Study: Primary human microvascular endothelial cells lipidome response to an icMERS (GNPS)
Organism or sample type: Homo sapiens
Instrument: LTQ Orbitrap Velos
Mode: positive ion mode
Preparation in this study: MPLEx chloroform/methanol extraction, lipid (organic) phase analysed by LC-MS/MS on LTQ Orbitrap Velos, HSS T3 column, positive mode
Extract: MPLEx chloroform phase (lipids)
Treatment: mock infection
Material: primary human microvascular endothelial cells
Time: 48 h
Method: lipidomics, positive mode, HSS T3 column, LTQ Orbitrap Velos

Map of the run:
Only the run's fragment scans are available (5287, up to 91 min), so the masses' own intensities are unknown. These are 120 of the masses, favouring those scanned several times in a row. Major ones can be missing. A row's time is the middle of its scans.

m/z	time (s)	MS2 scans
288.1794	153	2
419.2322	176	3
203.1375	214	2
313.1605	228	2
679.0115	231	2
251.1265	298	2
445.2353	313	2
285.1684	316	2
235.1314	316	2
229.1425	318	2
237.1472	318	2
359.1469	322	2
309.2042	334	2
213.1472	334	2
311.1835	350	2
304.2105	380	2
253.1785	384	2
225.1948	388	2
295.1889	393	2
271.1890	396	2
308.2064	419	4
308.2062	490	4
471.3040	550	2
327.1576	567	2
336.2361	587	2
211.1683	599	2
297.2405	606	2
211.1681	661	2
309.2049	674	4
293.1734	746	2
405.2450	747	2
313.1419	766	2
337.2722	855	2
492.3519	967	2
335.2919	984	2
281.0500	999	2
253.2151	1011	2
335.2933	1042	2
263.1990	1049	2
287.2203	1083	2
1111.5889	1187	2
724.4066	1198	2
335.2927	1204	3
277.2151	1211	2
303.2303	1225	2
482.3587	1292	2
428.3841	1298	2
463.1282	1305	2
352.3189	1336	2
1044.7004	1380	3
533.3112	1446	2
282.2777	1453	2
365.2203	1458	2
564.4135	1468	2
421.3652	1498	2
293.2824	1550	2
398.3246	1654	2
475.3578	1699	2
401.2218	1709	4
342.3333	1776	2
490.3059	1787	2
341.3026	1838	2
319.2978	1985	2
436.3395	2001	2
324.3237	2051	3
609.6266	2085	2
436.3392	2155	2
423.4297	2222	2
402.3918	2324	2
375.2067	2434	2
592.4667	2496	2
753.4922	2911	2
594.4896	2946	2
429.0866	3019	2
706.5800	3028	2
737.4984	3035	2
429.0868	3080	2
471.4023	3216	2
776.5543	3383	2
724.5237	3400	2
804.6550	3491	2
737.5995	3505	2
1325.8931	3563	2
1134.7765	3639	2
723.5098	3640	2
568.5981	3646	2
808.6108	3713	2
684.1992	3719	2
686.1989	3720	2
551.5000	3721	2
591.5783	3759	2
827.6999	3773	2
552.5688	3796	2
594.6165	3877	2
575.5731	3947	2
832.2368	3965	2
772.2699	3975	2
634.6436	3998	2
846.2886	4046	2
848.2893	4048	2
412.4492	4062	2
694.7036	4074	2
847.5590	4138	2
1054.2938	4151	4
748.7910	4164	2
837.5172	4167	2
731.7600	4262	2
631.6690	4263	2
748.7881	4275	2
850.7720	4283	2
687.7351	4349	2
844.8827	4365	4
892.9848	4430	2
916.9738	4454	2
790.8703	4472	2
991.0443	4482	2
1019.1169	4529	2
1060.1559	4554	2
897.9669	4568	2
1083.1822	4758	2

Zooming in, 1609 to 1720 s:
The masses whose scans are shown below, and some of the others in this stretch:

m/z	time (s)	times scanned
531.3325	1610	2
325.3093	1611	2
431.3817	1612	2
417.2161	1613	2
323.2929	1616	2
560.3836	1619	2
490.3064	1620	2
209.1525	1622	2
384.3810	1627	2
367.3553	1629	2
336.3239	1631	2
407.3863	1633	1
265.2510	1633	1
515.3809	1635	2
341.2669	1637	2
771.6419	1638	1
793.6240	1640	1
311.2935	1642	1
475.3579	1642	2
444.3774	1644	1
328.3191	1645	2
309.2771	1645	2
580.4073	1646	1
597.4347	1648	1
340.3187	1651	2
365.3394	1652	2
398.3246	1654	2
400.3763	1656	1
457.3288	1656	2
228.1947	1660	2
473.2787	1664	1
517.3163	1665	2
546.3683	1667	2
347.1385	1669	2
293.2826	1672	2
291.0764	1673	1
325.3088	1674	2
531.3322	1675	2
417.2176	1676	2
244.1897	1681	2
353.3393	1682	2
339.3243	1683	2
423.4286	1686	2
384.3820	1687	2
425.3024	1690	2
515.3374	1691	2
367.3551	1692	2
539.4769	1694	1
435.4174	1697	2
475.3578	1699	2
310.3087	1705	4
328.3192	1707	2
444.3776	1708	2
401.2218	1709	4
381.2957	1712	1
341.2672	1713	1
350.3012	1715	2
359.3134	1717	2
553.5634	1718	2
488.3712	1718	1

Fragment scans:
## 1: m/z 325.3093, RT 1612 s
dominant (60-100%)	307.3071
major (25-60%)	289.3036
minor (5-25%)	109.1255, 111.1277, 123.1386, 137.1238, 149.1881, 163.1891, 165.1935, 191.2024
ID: The ion is C21H41O2+. A better scan would help confirm this. Much of the strong signal is not assigned to this ion.

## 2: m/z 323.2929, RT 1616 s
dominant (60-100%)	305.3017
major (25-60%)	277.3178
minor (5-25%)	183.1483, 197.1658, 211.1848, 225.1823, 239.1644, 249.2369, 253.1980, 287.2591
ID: Tentative composition C21H39O2+. A better scan would help confirm this. Much of the strong signal is not assigned to this ion.

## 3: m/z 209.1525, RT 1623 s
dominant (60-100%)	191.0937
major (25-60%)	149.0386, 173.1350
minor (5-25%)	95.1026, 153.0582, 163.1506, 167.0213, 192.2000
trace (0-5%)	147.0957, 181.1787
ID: The ion is C13H21O2+. A better scan would help confirm this. Much of the strong signal is not assigned to this ion.

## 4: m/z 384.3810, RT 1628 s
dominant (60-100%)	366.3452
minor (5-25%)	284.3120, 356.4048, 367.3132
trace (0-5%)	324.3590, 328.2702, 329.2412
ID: The ion is C24H50NO2+. Much of the strong signal is not assigned to this ion.

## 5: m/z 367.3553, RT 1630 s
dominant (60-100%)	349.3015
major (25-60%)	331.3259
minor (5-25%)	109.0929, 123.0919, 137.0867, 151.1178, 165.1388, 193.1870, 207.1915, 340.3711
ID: Tentative composition C24H47O2+. Much of the strong signal is not assigned to this ion.

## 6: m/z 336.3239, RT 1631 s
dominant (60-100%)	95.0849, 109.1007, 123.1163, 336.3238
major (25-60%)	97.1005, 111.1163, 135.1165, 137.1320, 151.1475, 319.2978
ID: Tentative composition C22H42NO+. Confidence 0.87.
Peak formulas, by exact mass:
  336.3238: C22H42NO+ precursor
  319.2978: C22H39O+ (NH3 lost)
  151.1475: C11H19+
  137.1320: C10H17+
  135.1165: C10H15+
  123.1163: C9H15+
  111.1163: C8H15+
  109.1007: C8H13+
  97.1005: C7H13+
  95.0849: C7H11+

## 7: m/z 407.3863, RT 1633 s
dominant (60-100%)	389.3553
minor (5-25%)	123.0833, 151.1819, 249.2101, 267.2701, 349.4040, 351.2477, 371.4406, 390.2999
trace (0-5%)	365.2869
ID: Tentative composition C27H51O2+. A better scan would help confirm this. Much of the strong signal is not assigned to this ion.

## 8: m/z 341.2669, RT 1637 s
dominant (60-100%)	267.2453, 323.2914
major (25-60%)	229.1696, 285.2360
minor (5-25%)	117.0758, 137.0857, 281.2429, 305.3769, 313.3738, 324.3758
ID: Tentative composition C20H37O4+. Another ion of the same compound would help confirm this.

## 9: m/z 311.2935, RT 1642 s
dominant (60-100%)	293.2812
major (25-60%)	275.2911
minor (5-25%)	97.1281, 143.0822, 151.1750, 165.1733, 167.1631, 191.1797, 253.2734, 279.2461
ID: Likely formula C20H38O2 ([M+H]+, ion C20H39O2+).

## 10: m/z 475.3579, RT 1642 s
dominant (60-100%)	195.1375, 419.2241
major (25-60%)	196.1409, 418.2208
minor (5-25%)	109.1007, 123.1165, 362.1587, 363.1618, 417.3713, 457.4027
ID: Fragments with one fitting formula: 123.1165 C9H15+, 109.1007 C8H13+.

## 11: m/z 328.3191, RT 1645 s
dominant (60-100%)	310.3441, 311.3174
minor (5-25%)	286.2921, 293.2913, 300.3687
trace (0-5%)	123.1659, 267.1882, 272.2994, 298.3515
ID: The ion is C20H42NO2+.

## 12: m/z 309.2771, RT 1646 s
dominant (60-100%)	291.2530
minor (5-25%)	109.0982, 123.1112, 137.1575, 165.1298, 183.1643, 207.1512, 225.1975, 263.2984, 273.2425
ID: Tentative composition C20H37O2+. A better scan would help confirm this. Much of the strong signal is not assigned to this ion.

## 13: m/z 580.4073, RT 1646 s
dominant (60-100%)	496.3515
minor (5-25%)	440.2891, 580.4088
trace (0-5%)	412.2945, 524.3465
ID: Tentative composition C35H54N3O4+. Confidence 0.64.
Peak formulas, by exact mass:
  580.4088: C35H54N3O4+ precursor
  496.3515: C30H46N3O3+ (C5H8O lost)
  440.2891: C26H38N3O3+

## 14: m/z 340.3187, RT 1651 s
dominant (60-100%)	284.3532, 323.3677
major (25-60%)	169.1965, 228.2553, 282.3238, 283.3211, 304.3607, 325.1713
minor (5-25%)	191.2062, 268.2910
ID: The ion is C21H42NO2+. A better scan would help confirm this.

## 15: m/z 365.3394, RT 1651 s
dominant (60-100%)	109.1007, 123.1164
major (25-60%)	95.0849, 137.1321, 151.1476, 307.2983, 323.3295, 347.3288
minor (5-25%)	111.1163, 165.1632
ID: Likely formula C24H44O2 ([M+H]+, ion C24H45O2+). Confidence 0.81.
Peak formulas, by exact mass:
  347.3288: C24H43O+ (H2O lost)
  323.3295: C22H43O+ (C2H2O lost)
  307.2983: C21H39O+ (C3H6O lost)
  165.1632: C12H21+
  151.1476: C11H19+
  137.1321: C10H17+
  123.1164: C9H15+
  111.1163: C8H15+
  109.1007: C8H13+
  95.0849: C7H11+

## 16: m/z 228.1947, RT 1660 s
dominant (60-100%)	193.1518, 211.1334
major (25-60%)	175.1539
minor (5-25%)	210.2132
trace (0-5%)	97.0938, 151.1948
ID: Tentative composition C13H26NO2+. A better scan would help confirm this. Much of the strong signal is not assigned to this ion.

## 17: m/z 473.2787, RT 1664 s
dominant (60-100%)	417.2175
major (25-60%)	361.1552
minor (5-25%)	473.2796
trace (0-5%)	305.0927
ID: Likely formula C28H41O4P ([M+H]+, ion C28H42O4P+). Confidence 0.92. Likely class: Organic phosphoric acids and derivatives.
Peak formulas, by exact mass:
  473.2796: C28H42O4P+ precursor
  417.2175: C24H34O4P+ (C4H8 lost)
  361.1552: C20H26O4P+
Structure candidates for C28H41O4P [M+H]+, most likely first:
  CC(C)(C)c1cc2c(c(C(C)(C)C)c1)OP(=O)(O)Oc1c-2cc(C(C)(C)C)cc1C(C)(C)C, p=49%
  CCCc1cc2c(c(C(C)(C)C)c1)OP(=O)(O)Oc1c(cc(CCC)cc1C(C)(C)C)CC2, p=3%
  other, p=48%

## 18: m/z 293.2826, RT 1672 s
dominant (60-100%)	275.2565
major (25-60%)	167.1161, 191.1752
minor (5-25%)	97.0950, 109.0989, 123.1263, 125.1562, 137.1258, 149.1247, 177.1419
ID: The ion is C20H37O+. A better scan would help confirm this. Much of the strong signal is not assigned to this ion.

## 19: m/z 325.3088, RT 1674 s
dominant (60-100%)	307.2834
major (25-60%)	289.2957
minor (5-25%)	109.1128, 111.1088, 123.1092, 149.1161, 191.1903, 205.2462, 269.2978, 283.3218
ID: The ion is C21H41O2+. A better scan would help confirm this. Much of the strong signal is not assigned to this ion.

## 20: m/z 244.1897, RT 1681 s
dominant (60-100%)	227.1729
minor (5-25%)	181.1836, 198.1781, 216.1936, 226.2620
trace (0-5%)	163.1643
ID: Tentative composition C13H26NO3+. Much of the strong signal is not assigned to this ion.

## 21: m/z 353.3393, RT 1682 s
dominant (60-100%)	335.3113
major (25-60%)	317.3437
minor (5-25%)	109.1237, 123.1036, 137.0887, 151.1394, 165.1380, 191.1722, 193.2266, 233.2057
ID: The ion is C23H45O2+. A better scan would help confirm this. Much of the strong signal is not assigned to this ion.

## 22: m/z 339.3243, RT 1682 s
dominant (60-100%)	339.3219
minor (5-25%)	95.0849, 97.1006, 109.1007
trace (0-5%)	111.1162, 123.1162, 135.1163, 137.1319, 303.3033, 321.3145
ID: Level 3: C22H42O2 | [M+H]+ | FA 22:1 or isomer. Belongs to fatty acid.
Peak formulas, by exact mass:
  339.3219: C22H43O2+ precursor
  321.3145: C22H41O+ (H2O lost)
  303.3033: C22H39+ (2 H2O lost)
  137.1319: C10H17+
  135.1163: C10H15+
  123.1162: C9H15+
  111.1162: C8H15+
  109.1007: C8H13+
  97.1006: C7H13+
  95.0849: C7H11+

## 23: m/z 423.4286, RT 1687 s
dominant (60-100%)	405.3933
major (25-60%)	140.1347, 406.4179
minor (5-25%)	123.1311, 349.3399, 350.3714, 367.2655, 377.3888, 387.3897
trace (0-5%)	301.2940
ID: Tentative composition C27H55N2O+. Confidence 0.57.
Peak formulas, by exact mass:
  377.3888: C25H49N2+ (C2H6O lost)

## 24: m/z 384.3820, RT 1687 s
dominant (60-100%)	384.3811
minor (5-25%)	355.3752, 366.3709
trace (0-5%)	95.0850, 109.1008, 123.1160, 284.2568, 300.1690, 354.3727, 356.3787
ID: Tentative composition C24H50NO2+.

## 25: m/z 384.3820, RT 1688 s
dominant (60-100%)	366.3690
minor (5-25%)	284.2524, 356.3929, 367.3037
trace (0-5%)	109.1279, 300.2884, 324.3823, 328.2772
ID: Tentative composition C24H50NO2+.

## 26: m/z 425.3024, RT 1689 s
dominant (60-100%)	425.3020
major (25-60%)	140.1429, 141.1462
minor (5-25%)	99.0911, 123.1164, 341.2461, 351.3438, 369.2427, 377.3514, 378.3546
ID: Fragments with one fitting formula: 140.1429 C9H18N+, 123.1164 C9H15+, 99.0911 C5H11N2+.

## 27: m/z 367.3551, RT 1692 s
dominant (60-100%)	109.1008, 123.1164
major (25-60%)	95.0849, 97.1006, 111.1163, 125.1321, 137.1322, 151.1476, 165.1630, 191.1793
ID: The ion is C24H47O2+. Confidence 1.00.
Peak formulas, by exact mass:
  191.1793: C14H23+
  165.1630: C12H21+
  151.1476: C11H19+
  137.1322: C10H17+
  125.1321: C9H17+
  123.1164: C9H15+
  111.1163: C8H15+
  109.1008: C8H13+
  97.1006: C7H13+
  95.0849: C7H11+

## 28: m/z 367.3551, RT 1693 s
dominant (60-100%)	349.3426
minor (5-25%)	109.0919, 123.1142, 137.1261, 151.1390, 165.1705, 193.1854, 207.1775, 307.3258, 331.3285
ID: Tentative composition C24H47O2+.

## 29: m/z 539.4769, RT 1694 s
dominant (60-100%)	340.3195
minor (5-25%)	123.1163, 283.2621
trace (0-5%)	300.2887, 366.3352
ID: Tentative formulas, best first: C32H63N2O4+, score 0.68. Top candidate: [M+H]+ of C32H62N2O4. Under C32H63N2O4+: fragments: 366.3352 C23H44NO2+, 340.3195 C21H42NO2+, 283.2621 C18H35O2+, 123.1163 C9H15+.

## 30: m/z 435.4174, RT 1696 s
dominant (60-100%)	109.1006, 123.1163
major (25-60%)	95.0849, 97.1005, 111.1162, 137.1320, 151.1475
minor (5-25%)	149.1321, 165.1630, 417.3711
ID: Likely formula C29H54O2 ([M+H]+, ion C29H55O2+). A better scan would help confirm this. Confidence 0.72.
Peak formulas, by exact mass:
  165.1630: C12H21+
  151.1475: C11H19+
  149.1321: C11H17+
  137.1320: C10H17+
  123.1163: C9H15+
  111.1162: C8H15+
  109.1006: C8H13+
  97.1005: C7H13+
  95.0849: C7H11+

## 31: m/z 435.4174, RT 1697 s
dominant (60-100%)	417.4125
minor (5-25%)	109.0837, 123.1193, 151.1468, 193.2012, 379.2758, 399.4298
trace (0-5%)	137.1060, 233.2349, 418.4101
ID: Tentative composition C29H55O2+. A better scan would help confirm this.

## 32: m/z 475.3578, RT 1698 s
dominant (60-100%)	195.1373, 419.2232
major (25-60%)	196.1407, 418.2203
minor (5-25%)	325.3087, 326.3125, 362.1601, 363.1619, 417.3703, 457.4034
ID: Not annotated.

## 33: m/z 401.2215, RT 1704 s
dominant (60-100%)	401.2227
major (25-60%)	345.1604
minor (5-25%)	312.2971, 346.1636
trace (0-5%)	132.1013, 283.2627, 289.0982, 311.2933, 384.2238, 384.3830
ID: Precursor loses C4H8 to 345.1604. Fragments with one fitting formula: 132.1013 C6H14NO2+.

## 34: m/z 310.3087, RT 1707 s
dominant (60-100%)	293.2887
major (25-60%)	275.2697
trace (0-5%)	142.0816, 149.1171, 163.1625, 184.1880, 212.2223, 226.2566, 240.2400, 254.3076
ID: Tentative composition C20H40NO+. Much of the strong signal is not assigned to this ion.

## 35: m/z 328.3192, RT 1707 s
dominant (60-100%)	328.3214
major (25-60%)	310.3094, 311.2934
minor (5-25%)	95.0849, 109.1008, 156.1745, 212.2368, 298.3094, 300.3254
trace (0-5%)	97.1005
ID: [M+H]+ of C20H41NO2; probably NAE 18:0, CCCCCCCCCCCCCCCCCC(=O)NCCO or a near isomer. Confidence 0.88. Likely class: Organonitrogen compounds.
Peak formulas, by exact mass:
  328.3214: C20H42NO2+ precursor
  311.2934: C20H39O2+ (NH3 lost)
  310.3094: C20H40NO+ (H2O lost)
  300.3254: C19H42NO+ (CO lost)
  298.3094: C19H40NO+ (CH2O lost)
  212.2368: C14H30N+
  156.1745: C10H22N+
  109.1008: C8H13+
  97.1005: C7H13+
  95.0849: C7H11+
Structure candidates for C20H41NO2 [M+H]+, most likely first:
  NAE 18:0, CCCCCCCCCCCCCCCCCC(=O)NCCO, p=36%
  other, p=64%

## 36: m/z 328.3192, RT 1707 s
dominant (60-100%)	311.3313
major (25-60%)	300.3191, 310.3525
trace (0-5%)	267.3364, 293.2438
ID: The ion is C20H42NO2+. Much of the strong signal is not assigned to this ion.

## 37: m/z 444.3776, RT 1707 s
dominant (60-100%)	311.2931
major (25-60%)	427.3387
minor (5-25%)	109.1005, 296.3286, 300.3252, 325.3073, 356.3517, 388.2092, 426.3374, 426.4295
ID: Fragments with one fitting formula: 109.1005 C8H13+. Tentative formulas, best first: C24H50N3O4+, score 0.30.

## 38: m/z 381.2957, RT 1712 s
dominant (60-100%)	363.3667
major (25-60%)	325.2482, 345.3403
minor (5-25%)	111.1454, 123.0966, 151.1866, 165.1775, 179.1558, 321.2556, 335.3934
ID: Tentative composition C21H42NaO4+. Another ion of the same compound would help confirm this.

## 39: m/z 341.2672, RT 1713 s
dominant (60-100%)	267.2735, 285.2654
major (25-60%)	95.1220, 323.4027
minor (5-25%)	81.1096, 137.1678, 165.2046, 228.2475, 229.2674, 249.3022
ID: Tentative composition C20H37O4+. A better scan would help confirm this.

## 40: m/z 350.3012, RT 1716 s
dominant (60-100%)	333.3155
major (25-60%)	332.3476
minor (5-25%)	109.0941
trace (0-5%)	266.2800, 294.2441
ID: The ion is C20H41NNaO2+. Another ion of the same compound would help confirm this.

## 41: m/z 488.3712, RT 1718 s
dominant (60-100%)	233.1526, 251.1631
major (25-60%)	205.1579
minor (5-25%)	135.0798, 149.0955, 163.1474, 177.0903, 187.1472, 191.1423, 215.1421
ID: The ion is C30H50NO4+. Confidence 0.99.
Peak formulas, by exact mass:
  251.1631: C15H23O3+
  233.1526: C15H21O2+
  215.1421: C15H19O+
  205.1579: C14H21O+
  191.1423: C13H19O+
  187.1472: C14H19+
  177.0903: C11H13O2+
  163.1474: C12H19+
  149.0955: C10H13O+
  135.0798: C9H11O+

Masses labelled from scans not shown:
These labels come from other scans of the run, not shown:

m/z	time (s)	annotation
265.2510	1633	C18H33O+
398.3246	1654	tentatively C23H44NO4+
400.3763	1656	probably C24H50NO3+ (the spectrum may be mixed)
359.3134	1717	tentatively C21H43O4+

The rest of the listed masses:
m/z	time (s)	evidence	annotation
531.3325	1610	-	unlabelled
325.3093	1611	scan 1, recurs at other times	probably C21H41O2+ (the spectrum may be mixed) (perhaps background, or a peak's tail)
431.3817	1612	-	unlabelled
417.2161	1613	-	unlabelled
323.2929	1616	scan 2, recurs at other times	tentatively C21H39O2+ (the spectrum may be mixed) (perhaps background, or a peak's tail)
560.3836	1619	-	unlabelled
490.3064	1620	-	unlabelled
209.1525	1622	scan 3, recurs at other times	probably C13H21O2+ (the spectrum may be mixed) (perhaps background, or a peak's tail)
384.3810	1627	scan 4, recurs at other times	probably C24H50NO2+ (the spectrum may be mixed) (perhaps background, or a peak's tail)
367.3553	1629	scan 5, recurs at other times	tentatively C24H47O2+ (the spectrum may be mixed) (perhaps background, or a peak's tail)
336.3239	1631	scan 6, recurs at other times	tentatively C22H42NO+ (perhaps background, or a peak's tail)
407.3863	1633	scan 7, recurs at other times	tentatively C27H51O2+ (the spectrum may be mixed) (perhaps background, or a peak's tail)
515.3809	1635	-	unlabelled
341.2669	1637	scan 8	tentatively C20H37O4+
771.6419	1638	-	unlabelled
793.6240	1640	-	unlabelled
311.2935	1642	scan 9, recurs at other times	probably C20H38O2 [M+H]+ (perhaps background, or a peak's tail)
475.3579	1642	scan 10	unlabelled
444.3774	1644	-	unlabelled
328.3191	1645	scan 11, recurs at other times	probably C20H42NO2+ (perhaps background, or a peak's tail)
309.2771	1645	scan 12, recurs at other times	tentatively C20H37O2+ (the spectrum may be mixed) (perhaps background, or a peak's tail)
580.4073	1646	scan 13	tentatively C35H54N3O4+
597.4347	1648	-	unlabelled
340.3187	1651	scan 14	probably C21H42NO2+
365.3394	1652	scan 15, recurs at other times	probably C24H44O2 [M+H]+ (perhaps background, or a peak's tail)
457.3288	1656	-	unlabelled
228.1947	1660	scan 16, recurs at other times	tentatively C13H26NO2+ (the spectrum may be mixed) (perhaps background, or a peak's tail)
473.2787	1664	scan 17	probably C28H41O4P [M+H]+
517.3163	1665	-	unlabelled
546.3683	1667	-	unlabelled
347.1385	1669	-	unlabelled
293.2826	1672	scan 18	probably C20H37O+ (the spectrum may be mixed)
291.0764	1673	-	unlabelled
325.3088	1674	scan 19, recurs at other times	probably C21H41O2+ (the spectrum may be mixed) (perhaps background, or a peak's tail)
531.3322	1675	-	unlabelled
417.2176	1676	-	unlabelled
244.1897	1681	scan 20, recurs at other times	tentatively C13H26NO3+ (the spectrum may be mixed) (perhaps background, or a peak's tail)
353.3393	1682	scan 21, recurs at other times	probably C23H45O2+ (the spectrum may be mixed) (perhaps background, or a peak's tail)
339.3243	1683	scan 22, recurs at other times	tentatively FA 22:1 or an isomer, C22H42O2 [M+H]+ (perhaps background, or a peak's tail)
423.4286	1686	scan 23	tentatively C27H55N2O+
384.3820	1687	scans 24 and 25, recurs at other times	tentatively C24H50NO2+ (perhaps background, or a peak's tail)
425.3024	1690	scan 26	unlabelled
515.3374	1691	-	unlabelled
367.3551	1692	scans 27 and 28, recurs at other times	C24H47O2+ (perhaps background, or a peak's tail)
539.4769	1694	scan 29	unlabelled
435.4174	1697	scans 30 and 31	probably C29H54O2 [M+H]+
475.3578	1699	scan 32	unlabelled
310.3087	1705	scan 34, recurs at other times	tentatively C20H40NO+ (the spectrum may be mixed) (perhaps background, or a peak's tail)
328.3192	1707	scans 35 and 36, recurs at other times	likely NAE 18:0 or an isomer, C20H41NO2 [M+H]+ (perhaps background, or a peak's tail)
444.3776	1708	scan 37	unlabelled
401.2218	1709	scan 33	unlabelled
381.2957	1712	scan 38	tentatively C21H42NaO4+
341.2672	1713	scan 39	tentatively C20H37O4+
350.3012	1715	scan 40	probably C20H41NNaO2+
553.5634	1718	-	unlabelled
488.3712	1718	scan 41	C30H50NO4+